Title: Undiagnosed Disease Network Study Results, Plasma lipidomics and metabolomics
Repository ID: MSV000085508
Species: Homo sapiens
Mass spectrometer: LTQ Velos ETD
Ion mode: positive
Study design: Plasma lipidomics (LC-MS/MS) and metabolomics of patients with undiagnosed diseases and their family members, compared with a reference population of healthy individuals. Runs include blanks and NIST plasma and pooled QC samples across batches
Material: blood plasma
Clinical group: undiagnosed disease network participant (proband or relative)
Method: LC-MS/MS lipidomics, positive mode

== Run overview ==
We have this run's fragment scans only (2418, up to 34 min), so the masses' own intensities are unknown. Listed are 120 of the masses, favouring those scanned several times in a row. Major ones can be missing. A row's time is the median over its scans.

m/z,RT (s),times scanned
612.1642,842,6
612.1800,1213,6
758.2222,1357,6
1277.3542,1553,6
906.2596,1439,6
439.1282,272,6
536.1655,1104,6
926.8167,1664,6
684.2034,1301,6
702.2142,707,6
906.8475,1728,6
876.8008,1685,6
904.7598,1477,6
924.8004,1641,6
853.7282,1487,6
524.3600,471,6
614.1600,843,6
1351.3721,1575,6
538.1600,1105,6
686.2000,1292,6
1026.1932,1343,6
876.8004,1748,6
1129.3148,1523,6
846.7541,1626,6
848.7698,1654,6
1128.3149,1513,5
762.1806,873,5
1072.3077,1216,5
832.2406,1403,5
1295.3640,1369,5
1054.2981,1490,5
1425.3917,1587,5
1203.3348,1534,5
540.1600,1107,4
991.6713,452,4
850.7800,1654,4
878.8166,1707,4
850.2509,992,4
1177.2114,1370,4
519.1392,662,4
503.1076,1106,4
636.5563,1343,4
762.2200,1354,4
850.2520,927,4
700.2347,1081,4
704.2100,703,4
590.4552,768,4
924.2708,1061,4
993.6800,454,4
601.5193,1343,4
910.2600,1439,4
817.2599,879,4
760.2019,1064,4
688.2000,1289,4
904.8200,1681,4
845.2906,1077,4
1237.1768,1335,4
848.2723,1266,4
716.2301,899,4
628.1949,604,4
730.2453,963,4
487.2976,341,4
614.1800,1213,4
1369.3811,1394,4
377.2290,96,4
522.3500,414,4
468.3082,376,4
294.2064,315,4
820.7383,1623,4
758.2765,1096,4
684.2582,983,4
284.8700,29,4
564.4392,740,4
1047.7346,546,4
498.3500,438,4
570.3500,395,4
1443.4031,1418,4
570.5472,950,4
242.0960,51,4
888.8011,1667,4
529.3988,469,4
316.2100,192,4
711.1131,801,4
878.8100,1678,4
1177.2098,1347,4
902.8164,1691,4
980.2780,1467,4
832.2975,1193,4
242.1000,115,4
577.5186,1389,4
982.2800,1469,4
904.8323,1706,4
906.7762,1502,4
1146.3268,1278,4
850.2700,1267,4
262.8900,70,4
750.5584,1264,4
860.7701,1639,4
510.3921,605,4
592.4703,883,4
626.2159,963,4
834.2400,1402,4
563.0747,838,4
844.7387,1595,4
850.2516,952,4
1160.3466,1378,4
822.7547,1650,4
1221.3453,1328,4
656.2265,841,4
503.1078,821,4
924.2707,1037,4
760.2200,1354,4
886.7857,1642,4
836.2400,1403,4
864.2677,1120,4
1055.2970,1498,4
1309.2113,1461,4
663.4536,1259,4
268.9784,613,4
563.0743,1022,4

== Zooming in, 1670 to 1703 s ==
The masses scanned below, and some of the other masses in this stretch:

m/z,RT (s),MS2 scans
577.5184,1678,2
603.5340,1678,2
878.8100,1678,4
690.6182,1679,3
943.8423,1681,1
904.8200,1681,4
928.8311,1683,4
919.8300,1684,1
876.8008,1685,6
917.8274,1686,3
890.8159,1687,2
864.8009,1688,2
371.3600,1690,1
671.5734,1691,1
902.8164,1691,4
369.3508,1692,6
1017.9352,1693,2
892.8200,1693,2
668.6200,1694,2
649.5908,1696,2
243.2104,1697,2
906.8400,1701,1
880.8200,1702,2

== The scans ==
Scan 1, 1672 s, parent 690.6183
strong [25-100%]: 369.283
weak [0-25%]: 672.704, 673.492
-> Best ion formula, uncertain: C47H80NO2+. This scan alone may not settle the call. Much of the strong signal is not assigned to this ion.

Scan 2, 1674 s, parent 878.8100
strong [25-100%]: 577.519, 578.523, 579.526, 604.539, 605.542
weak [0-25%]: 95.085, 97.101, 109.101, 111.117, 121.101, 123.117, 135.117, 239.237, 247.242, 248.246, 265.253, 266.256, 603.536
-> Best ion formula, uncertain: C55H106NO6+. The selected precursor is its M+2 isotope peak.

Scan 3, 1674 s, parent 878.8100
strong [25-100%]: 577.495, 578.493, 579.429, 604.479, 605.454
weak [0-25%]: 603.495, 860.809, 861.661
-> Best ion formula, uncertain: C55H106NO6+. The selected precursor is its M+2 isotope peak.

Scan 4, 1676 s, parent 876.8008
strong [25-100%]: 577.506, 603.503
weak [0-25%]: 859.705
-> The ion is C55H106NO6+. This scan alone may not settle the call. (p = 0.98).
Peak assignments: 577.506 C36H67NO4+•

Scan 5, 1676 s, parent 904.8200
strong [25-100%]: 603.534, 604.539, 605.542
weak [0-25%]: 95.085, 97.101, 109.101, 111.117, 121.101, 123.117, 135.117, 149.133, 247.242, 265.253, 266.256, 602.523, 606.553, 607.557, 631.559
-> Best ion formula, uncertain: C57H108NO6+. The selected precursor is its M+2 isotope peak.

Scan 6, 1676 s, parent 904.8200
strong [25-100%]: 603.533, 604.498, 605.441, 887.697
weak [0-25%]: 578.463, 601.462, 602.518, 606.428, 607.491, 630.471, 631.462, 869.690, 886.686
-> Best ion formula, uncertain: C57H108NO6+. The selected precursor is its M+2 isotope peak.

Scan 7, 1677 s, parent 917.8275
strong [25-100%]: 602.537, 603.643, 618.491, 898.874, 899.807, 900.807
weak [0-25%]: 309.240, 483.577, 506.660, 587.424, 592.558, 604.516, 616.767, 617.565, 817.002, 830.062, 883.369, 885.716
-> Best ion formula, uncertain: C57H109N2O6+. This scan alone may not settle the call.

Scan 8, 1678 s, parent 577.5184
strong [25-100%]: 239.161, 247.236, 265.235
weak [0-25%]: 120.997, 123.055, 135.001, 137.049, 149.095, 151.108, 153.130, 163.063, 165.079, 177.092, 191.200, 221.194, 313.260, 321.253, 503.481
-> Best ion formula, uncertain: C37H69O4+. This scan alone may not settle the call. Much of the strong signal is not assigned to this ion.

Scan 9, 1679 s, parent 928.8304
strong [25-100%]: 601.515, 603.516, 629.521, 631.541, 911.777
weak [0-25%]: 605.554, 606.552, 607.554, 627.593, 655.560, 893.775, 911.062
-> Best ion formula, uncertain: C59H110NO6+. This scan alone may not settle the call. Much of the strong signal is not assigned to this ion.

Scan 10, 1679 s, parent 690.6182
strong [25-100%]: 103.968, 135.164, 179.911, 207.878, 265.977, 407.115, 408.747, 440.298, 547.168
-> Best ion formula, uncertain: C47H80NO2+. This scan alone may not settle the call.

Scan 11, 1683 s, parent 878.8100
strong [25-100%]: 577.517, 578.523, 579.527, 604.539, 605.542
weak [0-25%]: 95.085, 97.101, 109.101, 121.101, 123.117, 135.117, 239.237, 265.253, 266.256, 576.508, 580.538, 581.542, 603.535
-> Best ion formula, uncertain: C55H106NO6+. The selected precursor is its M+2 isotope peak.

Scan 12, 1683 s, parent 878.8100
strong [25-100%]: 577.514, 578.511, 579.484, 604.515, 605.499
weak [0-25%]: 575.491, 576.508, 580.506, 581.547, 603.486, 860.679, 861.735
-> Best ion formula, uncertain: C55H106NO6+. The selected precursor is its M+2 isotope peak.

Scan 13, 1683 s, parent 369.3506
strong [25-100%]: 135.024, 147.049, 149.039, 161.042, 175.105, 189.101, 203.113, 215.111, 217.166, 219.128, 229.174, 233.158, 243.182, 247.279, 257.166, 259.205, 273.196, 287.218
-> The ion is C27H45+. This scan alone may not settle the call. Much of the strong signal is not assigned to this ion.

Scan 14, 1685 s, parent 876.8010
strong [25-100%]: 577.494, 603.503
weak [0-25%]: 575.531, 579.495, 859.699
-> Best ion formula, uncertain: C55H106NO6+. Much of the strong signal is not assigned to this ion.

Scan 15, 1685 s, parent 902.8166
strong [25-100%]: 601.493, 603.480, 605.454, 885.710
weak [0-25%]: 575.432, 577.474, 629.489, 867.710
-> Best ion formula, uncertain: C57H108NO6+. Much of the strong signal is not assigned to this ion.

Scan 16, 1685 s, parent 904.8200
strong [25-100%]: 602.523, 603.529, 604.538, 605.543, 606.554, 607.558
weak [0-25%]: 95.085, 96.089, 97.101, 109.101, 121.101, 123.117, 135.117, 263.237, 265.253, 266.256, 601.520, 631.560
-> Best ion formula, uncertain: C57H108NO6+. The selected precursor is its M+2 isotope peak.

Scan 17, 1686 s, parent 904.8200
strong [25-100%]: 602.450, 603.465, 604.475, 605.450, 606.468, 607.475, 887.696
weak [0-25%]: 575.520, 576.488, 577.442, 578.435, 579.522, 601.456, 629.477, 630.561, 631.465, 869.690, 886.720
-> Best ion formula, uncertain: C57H108NO6+. The selected precursor is its M+2 isotope peak.

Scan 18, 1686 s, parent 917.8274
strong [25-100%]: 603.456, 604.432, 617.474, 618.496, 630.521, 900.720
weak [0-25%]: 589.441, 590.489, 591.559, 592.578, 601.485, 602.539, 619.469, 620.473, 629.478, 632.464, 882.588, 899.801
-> Best ion formula, uncertain: C57H109N2O6+. This scan alone may not settle the call.

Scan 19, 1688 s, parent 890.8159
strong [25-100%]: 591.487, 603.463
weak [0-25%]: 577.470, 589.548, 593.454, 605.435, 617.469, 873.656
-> Best ion formula, uncertain: C56H108NO6+. This scan alone may not settle the call. (p = 0.86).
Peak assignments: 577.470 C35H63NO5+• | 591.487 C36H65NO5+•

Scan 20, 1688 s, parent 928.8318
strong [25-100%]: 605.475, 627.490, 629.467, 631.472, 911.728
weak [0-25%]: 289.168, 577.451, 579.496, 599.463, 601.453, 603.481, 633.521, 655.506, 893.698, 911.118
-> The ion is C59H110NO6+. This scan alone may not settle the call. Much of the strong signal is not assigned to this ion.

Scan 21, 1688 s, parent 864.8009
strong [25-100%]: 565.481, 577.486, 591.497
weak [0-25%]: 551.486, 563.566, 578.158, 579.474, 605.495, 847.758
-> Best ion formula, uncertain: C54H106NO6+.

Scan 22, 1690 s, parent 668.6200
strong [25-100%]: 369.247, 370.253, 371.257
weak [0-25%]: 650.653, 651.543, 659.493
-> Best ion formula, uncertain: C41H82NO5+. This scan alone may not settle the call. Much of the strong signal is not assigned to this ion.

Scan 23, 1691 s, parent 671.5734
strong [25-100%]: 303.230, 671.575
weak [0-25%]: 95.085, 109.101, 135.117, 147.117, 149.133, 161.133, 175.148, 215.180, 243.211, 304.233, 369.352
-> A weak lead: CE 18:2, C45H76O2, [M+Na]+. (p = 0.57).
Peak assignments: 135.117 C10H15+ | 147.117 C11H15+ | 149.133 C11H17+ | 161.133 C12H17+ | 303.230 C18H32NaO2+ | 369.352 C27H45+ | 671.575 C45H76NaO2+ precursor

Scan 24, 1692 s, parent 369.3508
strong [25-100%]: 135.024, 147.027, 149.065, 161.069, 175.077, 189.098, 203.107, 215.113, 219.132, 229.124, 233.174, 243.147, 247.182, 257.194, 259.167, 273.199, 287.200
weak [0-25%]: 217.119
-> The ion is C27H45+. This scan alone may not settle the call. Much of the strong signal is not assigned to this ion.

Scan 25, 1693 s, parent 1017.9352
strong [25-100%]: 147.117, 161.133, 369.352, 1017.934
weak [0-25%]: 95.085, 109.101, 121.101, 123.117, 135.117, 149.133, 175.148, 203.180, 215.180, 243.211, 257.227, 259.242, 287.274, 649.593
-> By mass alone: 161.133 C12H17+, 149.133 C11H17+, 147.117 C11H15+, 135.117 C10H15+, 123.117 C9H15+, 121.101 C9H13+, 109.101 C8H13+, 95.085 C7H11+. No confident formula. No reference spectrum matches.

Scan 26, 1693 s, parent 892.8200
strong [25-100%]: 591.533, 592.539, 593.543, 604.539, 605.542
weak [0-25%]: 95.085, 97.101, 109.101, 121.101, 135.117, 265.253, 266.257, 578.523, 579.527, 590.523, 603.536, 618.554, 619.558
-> Best ion formula, uncertain: C56H108NO6+. The selected precursor is its M+2 isotope peak.

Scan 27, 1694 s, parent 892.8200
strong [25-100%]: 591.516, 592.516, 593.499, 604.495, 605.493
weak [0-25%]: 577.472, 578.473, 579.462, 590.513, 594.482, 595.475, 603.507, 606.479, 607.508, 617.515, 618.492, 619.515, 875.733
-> Best ion formula, uncertain: C56H108NO6+. The selected precursor is its M+2 isotope peak.

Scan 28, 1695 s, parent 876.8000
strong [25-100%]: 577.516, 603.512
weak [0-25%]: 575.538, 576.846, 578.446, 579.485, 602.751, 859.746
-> The ion is C55H106NO6+. This scan alone may not settle the call.

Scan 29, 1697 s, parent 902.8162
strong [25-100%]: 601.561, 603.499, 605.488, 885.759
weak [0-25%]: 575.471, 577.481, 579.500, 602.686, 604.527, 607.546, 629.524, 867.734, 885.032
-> Likely formula C57H104O6 ([M+NH4]+, ion C57H108NO6+). This scan alone may not settle the call. (p = 0.93).
Peak assignments: 579.500 C36H67O5+ | 603.499 C38H67O5+

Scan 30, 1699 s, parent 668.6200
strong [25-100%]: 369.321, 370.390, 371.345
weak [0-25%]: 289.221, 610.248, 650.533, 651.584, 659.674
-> Best ion formula, uncertain: C41H82NO5+. This scan alone may not settle the call.

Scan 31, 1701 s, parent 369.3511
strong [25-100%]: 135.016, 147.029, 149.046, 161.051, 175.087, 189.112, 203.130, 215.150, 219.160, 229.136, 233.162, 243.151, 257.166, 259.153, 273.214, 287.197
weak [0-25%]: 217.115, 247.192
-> The ion is C27H45+. This scan alone may not settle the call. Much of the strong signal is not assigned to this ion.

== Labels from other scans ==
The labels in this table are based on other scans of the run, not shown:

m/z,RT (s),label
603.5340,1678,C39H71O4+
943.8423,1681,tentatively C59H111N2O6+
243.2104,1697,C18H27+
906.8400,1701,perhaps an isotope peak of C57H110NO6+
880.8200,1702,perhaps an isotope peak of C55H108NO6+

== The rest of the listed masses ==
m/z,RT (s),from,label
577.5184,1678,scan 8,tentatively C37H69O4+ (the spectrum may be mixed)
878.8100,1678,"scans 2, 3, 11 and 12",perhaps an isotope peak of C55H106NO6+
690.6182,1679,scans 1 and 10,tentatively C47H80NO2+ (the spectrum may be mixed)
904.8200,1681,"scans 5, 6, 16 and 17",perhaps an isotope peak of C57H108NO6+
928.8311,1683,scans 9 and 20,tentatively C59H110NO6+ (the spectrum may be mixed)
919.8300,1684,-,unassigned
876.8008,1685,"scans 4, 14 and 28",probably C55H106NO6+
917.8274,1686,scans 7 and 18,tentatively C57H109N2O6+
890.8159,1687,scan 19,tentatively C56H108NO6+
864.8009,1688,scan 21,tentatively C54H106NO6+
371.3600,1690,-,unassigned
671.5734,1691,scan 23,"tentatively CE 18:2, C45H76O2 [M+Na]+"
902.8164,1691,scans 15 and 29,probably C57H104O6 [M+NH4]+
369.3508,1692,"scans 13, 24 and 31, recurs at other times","probably C27H45+ (the spectrum may be mixed) (perhaps background, or a peak's tail)"
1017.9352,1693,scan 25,unassigned
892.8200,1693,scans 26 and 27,perhaps an isotope peak of C56H108NO6+
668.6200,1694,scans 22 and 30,tentatively C41H82NO5+ (the spectrum may be mixed)
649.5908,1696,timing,probably [M+H]+ of the molecule that gives 671.5734 (tentatively CE 18:2)

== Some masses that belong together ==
- At 1691 s, 2 masses probably come from one molecule, tentatively CE 18:2 (C45H76O2): 671.5734 [M+Na]+ and 649.5908 [M+H]+.